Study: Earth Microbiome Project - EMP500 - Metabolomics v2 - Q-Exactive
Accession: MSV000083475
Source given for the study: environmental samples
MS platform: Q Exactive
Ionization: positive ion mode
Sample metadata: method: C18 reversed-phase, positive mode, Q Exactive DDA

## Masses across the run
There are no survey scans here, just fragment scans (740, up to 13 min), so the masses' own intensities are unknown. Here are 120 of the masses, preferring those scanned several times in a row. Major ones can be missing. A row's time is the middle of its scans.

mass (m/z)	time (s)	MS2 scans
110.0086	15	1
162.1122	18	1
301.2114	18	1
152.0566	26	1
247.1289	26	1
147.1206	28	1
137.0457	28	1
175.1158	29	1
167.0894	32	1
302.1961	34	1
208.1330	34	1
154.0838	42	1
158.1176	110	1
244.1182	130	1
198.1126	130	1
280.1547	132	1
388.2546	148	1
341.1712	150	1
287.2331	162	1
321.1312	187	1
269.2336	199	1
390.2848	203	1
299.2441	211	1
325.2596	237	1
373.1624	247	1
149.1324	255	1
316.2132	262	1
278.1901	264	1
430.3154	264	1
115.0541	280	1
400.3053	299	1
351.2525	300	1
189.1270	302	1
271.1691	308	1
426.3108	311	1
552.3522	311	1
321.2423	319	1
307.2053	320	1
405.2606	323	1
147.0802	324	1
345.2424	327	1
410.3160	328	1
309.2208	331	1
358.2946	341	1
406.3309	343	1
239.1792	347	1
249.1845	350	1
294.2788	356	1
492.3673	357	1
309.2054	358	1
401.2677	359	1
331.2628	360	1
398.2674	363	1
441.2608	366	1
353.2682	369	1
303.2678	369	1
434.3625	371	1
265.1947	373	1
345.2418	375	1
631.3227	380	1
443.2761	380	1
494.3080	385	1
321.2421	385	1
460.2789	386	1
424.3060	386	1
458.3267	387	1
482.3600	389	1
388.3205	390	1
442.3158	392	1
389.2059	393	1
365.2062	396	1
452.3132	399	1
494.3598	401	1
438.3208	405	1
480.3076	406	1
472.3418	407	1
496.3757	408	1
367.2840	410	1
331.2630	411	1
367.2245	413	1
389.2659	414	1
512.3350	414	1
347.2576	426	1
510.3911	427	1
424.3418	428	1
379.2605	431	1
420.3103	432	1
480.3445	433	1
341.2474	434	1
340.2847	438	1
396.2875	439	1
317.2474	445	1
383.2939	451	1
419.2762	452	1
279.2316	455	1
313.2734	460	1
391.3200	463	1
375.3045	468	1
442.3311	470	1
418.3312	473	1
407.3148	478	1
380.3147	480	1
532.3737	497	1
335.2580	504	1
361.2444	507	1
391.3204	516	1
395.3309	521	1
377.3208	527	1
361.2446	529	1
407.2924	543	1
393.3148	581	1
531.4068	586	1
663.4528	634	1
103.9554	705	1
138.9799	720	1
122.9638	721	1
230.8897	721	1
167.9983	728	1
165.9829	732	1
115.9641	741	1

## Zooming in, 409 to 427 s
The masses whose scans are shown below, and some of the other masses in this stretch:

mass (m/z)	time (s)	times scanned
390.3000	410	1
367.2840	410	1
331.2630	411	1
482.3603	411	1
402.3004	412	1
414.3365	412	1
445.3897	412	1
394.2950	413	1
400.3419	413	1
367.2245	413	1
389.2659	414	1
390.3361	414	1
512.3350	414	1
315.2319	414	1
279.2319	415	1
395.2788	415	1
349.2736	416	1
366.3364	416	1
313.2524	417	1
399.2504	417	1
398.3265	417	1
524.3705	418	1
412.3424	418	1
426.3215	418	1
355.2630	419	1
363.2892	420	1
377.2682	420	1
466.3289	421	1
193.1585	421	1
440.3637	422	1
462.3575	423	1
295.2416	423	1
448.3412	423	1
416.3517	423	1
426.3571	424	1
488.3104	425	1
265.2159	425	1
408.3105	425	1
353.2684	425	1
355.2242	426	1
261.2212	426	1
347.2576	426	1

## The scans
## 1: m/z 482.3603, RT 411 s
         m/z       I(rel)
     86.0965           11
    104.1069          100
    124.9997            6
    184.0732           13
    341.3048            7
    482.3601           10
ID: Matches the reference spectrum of LPC O-16:0: C24H52NO6P, ion [M+H]+. Compound class: ether lysophosphatidylcholine.
Peak assignments:
  86.0965 C5H12N+
  104.1069 C5H14NO+
  124.9997 C2H6O4P+
  184.0732 C5H15NO4P+
  482.3601 C24H53NO6P+ precursor

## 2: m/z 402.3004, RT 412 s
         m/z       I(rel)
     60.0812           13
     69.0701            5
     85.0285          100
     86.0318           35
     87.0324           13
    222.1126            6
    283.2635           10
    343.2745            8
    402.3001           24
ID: Ion formula probably C25H40NO3+.
Peak assignments:
  60.0812 C3H10N+
  69.0701 C5H9+
  85.0285 C4H5O2+
  222.1126 C12H16NO3+
  283.2635 C18H35O2+
  402.3001 C25H40NO3+ precursor

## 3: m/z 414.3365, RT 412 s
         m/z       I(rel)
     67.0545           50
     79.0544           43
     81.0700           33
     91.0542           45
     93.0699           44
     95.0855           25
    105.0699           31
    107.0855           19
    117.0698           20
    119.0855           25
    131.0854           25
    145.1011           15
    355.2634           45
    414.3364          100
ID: Probably FA 22:6 ester of choline, C27H44NO2, as [M]+.
Peak assignments:
  67.0545 C5H7+
  79.0544 C6H7+
  81.0700 C6H9+
  91.0542 C7H7+
  93.0699 C7H9+
  95.0855 C7H11+
  105.0699 C8H9+
  107.0855 C8H11+
  117.0698 C9H9+
  119.0855 C9H11+
  131.0854 C10H11+
  145.1011 C11H13+
  355.2634 C24H35O2+ (loss of C3H9N)
  414.3364 C27H44NO2+ precursor

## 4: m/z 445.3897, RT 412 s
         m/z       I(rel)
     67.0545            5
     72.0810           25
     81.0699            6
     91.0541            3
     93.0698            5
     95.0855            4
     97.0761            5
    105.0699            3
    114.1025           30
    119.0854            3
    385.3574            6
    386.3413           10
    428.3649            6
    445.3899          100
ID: Ion C27H49N4O+, likely [M+H]+ of C27H48N4O; structure open.
Peak assignments:
  67.0545 C5H7+
  72.0810 C4H10N+
  81.0699 C6H9+
  91.0541 C7H7+
  93.0698 C7H9+
  95.0855 C7H11+
  97.0761 C5H9N2+
  105.0699 C8H9+
  114.1025 C5H12N3+
  119.0854 C9H11+
  385.3574 C26H45N2+ (loss of CH4N2O)
  386.3413 C26H44NO+ (loss of CH5N3)
  445.3899 C27H49N4O+ precursor

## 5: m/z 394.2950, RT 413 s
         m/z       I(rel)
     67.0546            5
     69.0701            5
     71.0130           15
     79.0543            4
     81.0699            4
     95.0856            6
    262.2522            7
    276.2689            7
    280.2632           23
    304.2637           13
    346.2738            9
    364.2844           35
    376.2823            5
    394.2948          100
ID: Composition C23H40NO4+; not identified further.
Peak assignments:
  67.0546 C5H7+
  69.0701 C5H9+
  71.0130 C3H3O2+
  79.0543 C6H7+
  81.0699 C6H9+
  95.0856 C7H11+
  262.2522 C18H32N+
  276.2689 C19H34N+
  280.2632 C18H34NO+
  304.2637 C20H34NO+ (loss of C3H6O3)
  346.2738 C22H36NO2+ (loss of CH4O2)
  364.2844 C22H38NO3+ (loss of CH2O)
  394.2948 C23H40NO4+ precursor

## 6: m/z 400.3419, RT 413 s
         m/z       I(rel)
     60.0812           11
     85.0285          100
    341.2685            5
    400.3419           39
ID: Composition C23H46NO4+; not identified further. Class: Fatty Acyls.
Peak assignments:
  60.0812 C3H10N+
  85.0285 C4H5O2+
  341.2685 C20H37O4+ (loss of C3H9N)
  400.3419 C23H46NO4+ precursor

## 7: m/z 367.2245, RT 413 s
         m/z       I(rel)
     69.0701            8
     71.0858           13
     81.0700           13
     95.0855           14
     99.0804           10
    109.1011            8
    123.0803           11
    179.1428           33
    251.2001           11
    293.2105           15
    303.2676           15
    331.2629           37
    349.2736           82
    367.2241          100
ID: Composition C22H32NaO3+; not identified further. Another ion of the same compound would help confirm this.

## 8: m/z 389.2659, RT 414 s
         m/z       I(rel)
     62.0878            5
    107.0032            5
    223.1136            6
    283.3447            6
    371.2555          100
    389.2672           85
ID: Ion formula probably C22H38NaO4+.
Peak assignments:
  371.2555 C22H36NaO3+ (loss of H2O)
  389.2672 C22H38NaO4+ precursor

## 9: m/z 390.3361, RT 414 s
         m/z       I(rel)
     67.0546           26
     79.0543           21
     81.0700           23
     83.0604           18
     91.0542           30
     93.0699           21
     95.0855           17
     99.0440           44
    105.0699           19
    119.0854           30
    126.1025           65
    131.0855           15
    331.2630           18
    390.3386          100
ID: Ion formula probably C25H44NO2+.
Peak assignments:
  67.0546 C5H7+
  79.0543 C6H7+
  81.0700 C6H9+
  91.0542 C7H7+
  93.0699 C7H9+
  95.0855 C7H11+
  99.0440 C5H7O2+
  105.0699 C8H9+
  119.0854 C9H11+
  131.0855 C10H11+
  331.2630 C22H35O2+ (loss of C3H9N)
  390.3386 C25H44NO2+ precursor

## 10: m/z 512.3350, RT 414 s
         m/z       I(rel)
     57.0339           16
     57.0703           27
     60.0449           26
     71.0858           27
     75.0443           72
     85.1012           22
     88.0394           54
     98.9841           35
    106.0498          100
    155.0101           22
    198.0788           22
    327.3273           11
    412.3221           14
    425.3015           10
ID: Probably LPS O-18:0, C24H50NO8P, as [M+H]+.
Peak assignments:
  57.0339 C3H5O+
  57.0703 C4H9+
  60.0449 C2H6NO+
  71.0858 C5H11+
  75.0443 C3H7O2+
  85.1012 C6H13+
  88.0394 C3H6NO2+
  98.9841 H4O4P+
  106.0498 C3H8NO3+
  155.0101 C3H8O5P+
  425.3015 C21H46O6P+ (loss of C3H5NO2)

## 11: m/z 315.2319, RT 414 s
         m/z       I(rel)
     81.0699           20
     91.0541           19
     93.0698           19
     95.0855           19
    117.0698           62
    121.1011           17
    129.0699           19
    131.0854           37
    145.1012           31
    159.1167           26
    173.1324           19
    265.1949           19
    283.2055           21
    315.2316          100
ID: Composition C21H31O2+; not identified further.
Peak assignments:
  81.0699 C6H9+
  91.0541 C7H7+
  93.0698 C7H9+
  95.0855 C7H11+
  117.0698 C9H9+
  121.1011 C9H13+
  129.0699 C10H9+
  131.0854 C10H11+
  145.1012 C11H13+
  159.1167 C12H15+
  173.1324 C13H17+
  265.1949 C20H25+
  283.2055 C20H27O+ (loss of CH4O)
  315.2316 C21H31O2+ precursor

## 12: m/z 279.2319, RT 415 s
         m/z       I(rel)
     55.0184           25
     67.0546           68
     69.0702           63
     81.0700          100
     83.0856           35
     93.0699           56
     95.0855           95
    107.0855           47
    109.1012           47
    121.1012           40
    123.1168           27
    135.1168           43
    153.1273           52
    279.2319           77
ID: Composition C18H31O2+; not identified further. Class: Fatty Acyls.
Peak assignments:
  55.0184 C3H3O+
  67.0546 C5H7+
  69.0702 C5H9+
  81.0700 C6H9+
  83.0856 C6H11+
  93.0699 C7H9+
  95.0855 C7H11+
  107.0855 C8H11+
  109.1012 C8H13+
  121.1012 C9H13+
  123.1168 C9H15+
  135.1168 C10H15+
  153.1273 C10H17O+
  279.2319 C18H31O2+ precursor

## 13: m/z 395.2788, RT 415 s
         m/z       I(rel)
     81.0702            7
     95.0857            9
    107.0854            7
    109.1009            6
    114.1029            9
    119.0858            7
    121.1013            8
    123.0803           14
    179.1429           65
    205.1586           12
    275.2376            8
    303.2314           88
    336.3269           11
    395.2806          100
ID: Ion C23H39O5+, likely [M+H]+ of C23H38O5; structure open.
Chance of each structure for C23H38O5 [M+H]+:
  CCCCCc1oc(C=CCCCCCCC(=O)OCC(O)CO)c(C)c1C (in silico): 12%
  something else: 88%
Peak assignments:
  81.0702 C6H9+
  95.0857 C7H11+
  107.0854 C8H11+
  109.1009 C8H13+
  119.0858 C9H11+
  121.1013 C9H13+
  123.0803 C8H11O+
  179.1429 C12H19O+
  205.1586 C14H21O+
  275.2376 C19H31O+
  303.2314 C20H31O2+ (loss of C3H8O3)
  395.2806 C23H39O5+ precursor

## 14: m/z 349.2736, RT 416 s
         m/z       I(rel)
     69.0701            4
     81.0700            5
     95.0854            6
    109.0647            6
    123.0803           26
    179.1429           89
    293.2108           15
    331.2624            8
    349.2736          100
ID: Composition C22H37O3+; not identified further.
Peak assignments:
  69.0701 C5H9+
  81.0700 C6H9+
  95.0854 C7H11+
  109.0647 C7H9O+
  123.0803 C8H11O+
  179.1429 C12H19O+
  293.2108 C18H29O3+ (loss of C4H8)
  331.2624 C22H35O2+ (loss of H2O)
  349.2736 C22H37O3+ precursor

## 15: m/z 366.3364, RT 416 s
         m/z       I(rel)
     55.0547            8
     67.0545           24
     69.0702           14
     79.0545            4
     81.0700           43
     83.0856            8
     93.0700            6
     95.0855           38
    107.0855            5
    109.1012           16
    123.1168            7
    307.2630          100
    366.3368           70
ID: A weak lead: FA 18:2 ester of choline, C23H44NO2, [M]+.
Peak assignments:
  55.0547 C4H7+
  67.0545 C5H7+
  69.0702 C5H9+
  79.0545 C6H7+
  81.0700 C6H9+
  83.0856 C6H11+
  93.0700 C7H9+
  95.0855 C7H11+
  107.0855 C8H11+
  109.1012 C8H13+
  123.1168 C9H15+
  307.2630 C20H35O2+ (loss of C3H9N)
  366.3368 C23H44NO2+ precursor

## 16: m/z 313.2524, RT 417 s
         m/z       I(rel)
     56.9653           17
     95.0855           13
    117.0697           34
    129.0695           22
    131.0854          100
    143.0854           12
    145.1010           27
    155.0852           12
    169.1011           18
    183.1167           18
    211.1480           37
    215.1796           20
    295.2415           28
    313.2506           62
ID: Composition C22H33O+; not identified further.
Peak assignments:
  95.0855 C7H11+
  117.0697 C9H9+
  129.0695 C10H9+
  131.0854 C10H11+
  143.0854 C11H11+
  145.1010 C11H13+
  155.0852 C12H11+
  169.1011 C13H13+
  183.1167 C14H15+
  211.1480 C16H19+
  215.1796 C16H23+ (loss of C6H10O)
  295.2415 C22H31+ (loss of H2O)
  313.2506 C22H33O+ precursor

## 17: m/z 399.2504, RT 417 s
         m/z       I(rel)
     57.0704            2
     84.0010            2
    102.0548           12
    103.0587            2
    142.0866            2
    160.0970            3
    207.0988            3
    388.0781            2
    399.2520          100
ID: Composition C23H36NaO4+; not identified further. Another ion of the same compound would help confirm this.

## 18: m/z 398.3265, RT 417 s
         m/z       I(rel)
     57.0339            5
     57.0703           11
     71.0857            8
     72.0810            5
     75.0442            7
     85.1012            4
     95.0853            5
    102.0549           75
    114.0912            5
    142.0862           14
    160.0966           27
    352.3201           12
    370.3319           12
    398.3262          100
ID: Ion formula probably C23H44NO4+. Class: Carboxylic acids and derivatives.
Peak assignments:
  57.0339 C3H5O+
  57.0703 C4H9+
  71.0857 C5H11+
  72.0810 C4H10N+
  75.0442 C3H7O2+
  85.1012 C6H13+
  95.0853 C7H11+
  102.0549 C4H8NO2+
  114.0912 C6H12NO+
  142.0862 C7H12NO2+
  160.0966 C7H14NO3+
  352.3201 C22H42NO2+ (loss of CH2O2)
  370.3319 C22H44NO3+ (loss of CO)
  398.3262 C23H44NO4+ precursor

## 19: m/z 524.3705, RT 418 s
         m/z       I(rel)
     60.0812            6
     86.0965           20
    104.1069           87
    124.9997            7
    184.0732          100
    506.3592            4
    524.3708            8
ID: lysophosphatidylcholine; LPC 18:0; C26H54NO7P; [M+H]+.
Peak assignments:
  60.0812 C3H10N+
  86.0965 C5H12N+
  104.1069 C5H14NO+
  124.9997 C2H6O4P+
  184.0732 C5H15NO4P+
  506.3592 C26H53NO6P+ (loss of H2O)
  524.3708 C26H55NO7P+ precursor

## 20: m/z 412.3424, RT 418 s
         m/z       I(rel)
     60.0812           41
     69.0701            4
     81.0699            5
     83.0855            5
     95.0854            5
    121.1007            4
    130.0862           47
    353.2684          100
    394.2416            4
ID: Losses from the precursor: C3H9N to 353.2684. Tentative formulas, best first: C24H46NO4+ 0.80. Top candidate: [M+H]+ of C24H45NO4. If C24H46NO4+: assigned product ions: 353.2684 C21H37O4+, 130.0862 C6H12NO2+, 121.1007 C9H13+, 95.0854 C7H11+, 83.0855 C6H11+, 81.0699 C6H9+, 69.0701 C5H9+, 60.0812 C3H10N+.

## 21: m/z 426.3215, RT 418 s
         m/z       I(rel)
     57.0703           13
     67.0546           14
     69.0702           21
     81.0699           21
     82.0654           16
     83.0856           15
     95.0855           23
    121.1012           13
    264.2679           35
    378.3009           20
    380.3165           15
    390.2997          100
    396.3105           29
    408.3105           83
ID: Composition C24H44NO5+; not identified further.
Peak assignments:
  57.0703 C4H9+
  67.0546 C5H7+
  69.0702 C5H9+
  81.0699 C6H9+
  82.0654 C5H8N+
  83.0856 C6H11+
  95.0855 C7H11+
  121.1012 C9H13+
  264.2679 C18H34N+
  378.3009 C23H40NO3+ (loss of CH4O2)
  380.3165 C23H42NO3+ (loss of CH2O2)
  390.2997 C24H40NO3+ (loss of 2 H2O)
  396.3105 C23H42NO4+ (loss of CH2O)
  408.3105 C24H42NO4+ (loss of H2O)

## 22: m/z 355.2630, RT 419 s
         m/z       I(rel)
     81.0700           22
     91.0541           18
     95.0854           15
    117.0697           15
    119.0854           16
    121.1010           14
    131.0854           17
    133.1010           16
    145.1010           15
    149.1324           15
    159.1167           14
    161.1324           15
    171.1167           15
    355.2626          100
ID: Level 3: related to FA 22:6, with +C2H2 (+26.0157 Da). That gives C24H34O2 ([M+H]+). Most simply C2H2 more (two carbons and a double bond), position undetermined. The formula is firmer than the structure.
Peak assignments:
  81.0700 C6H9+
  91.0541 C7H7+
  95.0854 C7H11+
  117.0697 C9H9+
  119.0854 C9H11+
  121.1010 C9H13+
  131.0854 C10H11+
  133.1010 C10H13+
  145.1010 C11H13+
  149.1324 C11H17+
  159.1167 C12H15+
  161.1324 C12H17+
  171.1167 C13H15+
  355.2626 C24H35O2+ precursor

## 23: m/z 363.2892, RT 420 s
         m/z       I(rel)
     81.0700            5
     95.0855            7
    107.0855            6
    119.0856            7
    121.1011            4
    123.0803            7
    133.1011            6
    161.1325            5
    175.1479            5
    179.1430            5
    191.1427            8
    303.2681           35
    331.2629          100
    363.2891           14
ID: Composition C23H39O3+; not identified further.
Peak assignments:
  81.0700 C6H9+
  95.0855 C7H11+
  107.0855 C8H11+
  119.0856 C9H11+
  121.1011 C9H13+
  123.0803 C8H11O+
  133.1011 C10H13+
  161.1325 C12H17+
  175.1479 C13H19+
  179.1430 C12H19O+
  191.1427 C13H19O+
  303.2681 C21H35O+ (loss of C2H4O2)
  331.2629 C22H35O2+ (loss of CH4O)
  363.2891 C23H39O3+ precursor

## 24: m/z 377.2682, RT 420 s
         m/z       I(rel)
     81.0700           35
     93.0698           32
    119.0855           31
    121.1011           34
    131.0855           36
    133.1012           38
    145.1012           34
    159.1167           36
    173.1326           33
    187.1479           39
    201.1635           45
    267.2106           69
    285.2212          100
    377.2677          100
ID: Composition C23H37O4+; not identified further.
Peak assignments:
  81.0700 C6H9+
  93.0698 C7H9+
  119.0855 C9H11+
  121.1011 C9H13+
  131.0855 C10H11+
  133.1012 C10H13+
  145.1012 C11H13+
  159.1167 C12H15+
  173.1326 C13H17+
  187.1479 C14H19+
  201.1635 C15H21+
  267.2106 C20H27+
  285.2212 C20H29O+ (loss of C3H8O3)
  377.2677 C23H37O4+ precursor

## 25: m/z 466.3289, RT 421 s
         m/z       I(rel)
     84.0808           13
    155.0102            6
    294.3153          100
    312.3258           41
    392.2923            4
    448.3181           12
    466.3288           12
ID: Ion C23H49NO6P+, likely [M+H]+ of C23H48NO6P; structure open. Class: Glycerophospholipids.
Peak assignments:
  84.0808 C5H10N+
  155.0102 C3H8O5P+
  294.3153 C20H40N+
  312.3258 C20H42NO+
  392.2923 C20H43NO4P+ (loss of C3H6O2)
  448.3181 C23H47NO5P+ (loss of H2O)
  466.3288 C23H49NO6P+ precursor

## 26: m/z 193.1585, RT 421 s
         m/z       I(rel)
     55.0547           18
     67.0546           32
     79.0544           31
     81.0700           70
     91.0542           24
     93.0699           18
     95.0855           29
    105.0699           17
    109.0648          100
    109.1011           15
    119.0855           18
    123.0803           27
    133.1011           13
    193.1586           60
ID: Composition C13H21O+; not identified further.
Peak assignments:
  55.0547 C4H7+
  67.0546 C5H7+
  79.0544 C6H7+
  81.0700 C6H9+
  91.0542 C7H7+
  93.0699 C7H9+
  95.0855 C7H11+ (loss of C6H10O)
  105.0699 C8H9+ (loss of C5H12O)
  109.0648 C7H9O+ (loss of C6H12)
  109.1011 C8H13+ (loss of C5H8O)
  119.0855 C9H11+ (loss of C4H10O)
  123.0803 C8H11O+ (loss of C5H10)
  133.1011 C10H13+ (loss of C3H8O)
  193.1586 C13H21O+ precursor

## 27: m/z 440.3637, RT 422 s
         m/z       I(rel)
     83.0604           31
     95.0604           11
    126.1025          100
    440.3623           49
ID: Tentative formulas, best first: C28H46N3O+ 0.82. Top candidate: [M+H]+ of C28H45N3O. If C28H46N3O+: fragment formulas: 126.1025 C6H12N3+, 95.0604 C5H7N2+, 83.0604 C4H7N2+.

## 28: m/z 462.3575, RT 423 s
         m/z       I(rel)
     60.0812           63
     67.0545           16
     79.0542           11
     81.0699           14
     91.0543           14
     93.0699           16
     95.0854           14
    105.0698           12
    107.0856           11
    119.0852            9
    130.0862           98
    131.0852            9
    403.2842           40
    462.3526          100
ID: Losses from the precursor: C3H9N to 403.2842. Low-mass fragments fit 131.0852 C10H11+, 130.0862 C6H12NO2+, 119.0852 C9H11+, 107.0856 C8H11+, 105.0698 C8H9+, 95.0854 C7H11+, 93.0699 C7H9+, 91.0543 C7H7+, 81.0699 C6H9+, 79.0542 C6H7+, 67.0545 C5H7+.

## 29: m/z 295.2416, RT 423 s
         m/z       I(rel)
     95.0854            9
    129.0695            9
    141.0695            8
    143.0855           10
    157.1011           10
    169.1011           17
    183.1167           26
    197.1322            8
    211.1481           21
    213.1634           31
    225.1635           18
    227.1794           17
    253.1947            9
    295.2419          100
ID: Ion formula probably C22H31+.
Peak assignments:
  95.0854 C7H11+
  129.0695 C10H9+
  141.0695 C11H9+
  143.0855 C11H11+
  157.1011 C12H13+
  169.1011 C13H13+
  183.1167 C14H15+
  197.1322 C15H17+ (loss of C7H14)
  211.1481 C16H19+ (loss of C6H12)
  213.1634 C16H21+ (loss of C6H10)
  225.1635 C17H21+ (loss of C5H10)
  227.1794 C17H23+ (loss of C5H8)
  253.1947 C19H25+ (loss of C3H6)
  295.2419 C22H31+ precursor

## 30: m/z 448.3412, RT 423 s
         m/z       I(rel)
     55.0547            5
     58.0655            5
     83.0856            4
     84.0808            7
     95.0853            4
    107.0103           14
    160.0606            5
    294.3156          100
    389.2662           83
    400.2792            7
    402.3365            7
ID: Ion formula probably C25H47NNaO4+. Class: Fatty Acyls. Another ion of the same compound would help confirm this.
Peak assignments:
  55.0547 C4H7+
  58.0655 C3H8N+
  83.0856 C6H11+
  84.0808 C5H10N+
  95.0853 C7H11+
  107.0103 C4H4NaO2+
  160.0606 C6H10NO4+
  294.3156 C20H40N+
  389.2662 C22H38NaO4+ (loss of C3H9N)

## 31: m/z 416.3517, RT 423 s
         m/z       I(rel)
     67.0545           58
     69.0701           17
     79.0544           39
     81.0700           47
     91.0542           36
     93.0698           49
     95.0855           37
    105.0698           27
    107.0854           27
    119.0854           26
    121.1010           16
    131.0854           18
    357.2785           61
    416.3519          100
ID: Ion C27H46NO2+, likely [M]+ of C27H46NO2; structure open.
Peak assignments:
  67.0545 C5H7+
  69.0701 C5H9+
  79.0544 C6H7+
  81.0700 C6H9+
  91.0542 C7H7+
  93.0698 C7H9+
  95.0855 C7H11+
  105.0698 C8H9+
  107.0854 C8H11+
  119.0854 C9H11+
  121.1010 C9H13+
  131.0854 C10H11+
  357.2785 C24H37O2+ (loss of C3H9N)
  416.3519 C27H46NO2+ precursor

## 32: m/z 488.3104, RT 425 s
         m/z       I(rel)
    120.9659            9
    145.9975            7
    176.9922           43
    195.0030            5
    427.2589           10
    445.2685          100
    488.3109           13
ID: Comes out with scan 25, and the two masses fit one molecule, C23H48NO6P, as [M+H]+ there and [M+Na]+ here. Probably LPE O-18:1, C23H48NO6P, as [M+Na]+.
Peak assignments:
  145.9975 C2H6NNaO3P+
  176.9922 C3H7NaO5P+
  195.0030 C3H9NaO6P+
  427.2589 C21H41NaO5P+ (loss of C2H7NO)
  445.2685 C21H43NaO6P+ (loss of C2H5N)
  488.3109 C23H48NNaO6P+ precursor

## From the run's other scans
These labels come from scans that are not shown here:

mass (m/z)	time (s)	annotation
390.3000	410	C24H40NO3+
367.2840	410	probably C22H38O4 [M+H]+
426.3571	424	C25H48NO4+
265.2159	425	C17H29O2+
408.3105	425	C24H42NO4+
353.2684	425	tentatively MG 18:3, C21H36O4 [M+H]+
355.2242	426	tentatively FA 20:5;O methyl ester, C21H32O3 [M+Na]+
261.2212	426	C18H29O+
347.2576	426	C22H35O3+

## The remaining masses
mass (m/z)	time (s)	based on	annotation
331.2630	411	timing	probably [M+H-2H2O]+ of the molecule that gives 367.2840 (C22H38O4)
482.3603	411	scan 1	putatively LPC O-16:0, C24H52NO6P [M+H]+
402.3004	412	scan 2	tentatively C25H40NO3+
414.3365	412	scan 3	likely FA 22:6 ester of choline, C27H44NO2 [M]+
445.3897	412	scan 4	probably C27H48N4O [M+H]+
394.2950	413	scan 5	C23H40NO4+
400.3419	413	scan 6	C23H46NO4+
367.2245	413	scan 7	probably C22H32NaO3+
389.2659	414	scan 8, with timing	probably [M+Na]+ of the molecule that gives 367.2840 (C22H38O4)
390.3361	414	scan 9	tentatively C25H44NO2+
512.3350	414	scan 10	likely LPS O-18:0, C24H50NO8P [M+H]+
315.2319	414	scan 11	C21H31O2+
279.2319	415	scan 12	C18H31O2+
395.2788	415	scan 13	probably C23H38O5 [M+H]+
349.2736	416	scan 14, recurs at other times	C22H37O3+ (perhaps background, or a peak's tail)
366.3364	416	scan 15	tentatively FA 18:2 ester of choline, C23H44NO2 [M]+
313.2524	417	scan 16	C22H33O+
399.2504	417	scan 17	probably C23H36NaO4+
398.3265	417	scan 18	tentatively C23H44NO4+
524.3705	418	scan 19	LPC 18:0, C26H54NO7P [M+H]+
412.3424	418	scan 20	unlabelled
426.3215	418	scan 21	C24H44NO5+
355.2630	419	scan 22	probably C24H34O2 [M+H]+
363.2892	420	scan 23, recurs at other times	C23H39O3+ (perhaps background, or a peak's tail)
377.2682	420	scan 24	C23H37O4+
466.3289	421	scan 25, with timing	probably [M+H]+ of the molecule that gives 488.3104 (likely LPE O-18:1)
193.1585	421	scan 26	C13H21O+
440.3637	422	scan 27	unlabelled
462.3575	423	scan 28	unlabelled
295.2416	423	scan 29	tentatively C22H31+
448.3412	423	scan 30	tentatively C25H47NNaO4+
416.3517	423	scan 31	probably C27H46NO2 [M]+
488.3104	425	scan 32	likely LPE O-18:1, C23H48NO6P [M+Na]+

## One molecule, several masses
- At 410 s, 3 masses probably come from one molecule, C22H38O4: 367.2840 [M+H]+, 389.2659 [M+Na]+ and 331.2630 [M+H-2H2O]+.
- At 425 s, 2 masses probably come from one molecule, likely LPE O-18:1 (C23H48NO6P): 488.3104 [M+Na]+ and 466.3289 [M+H]+.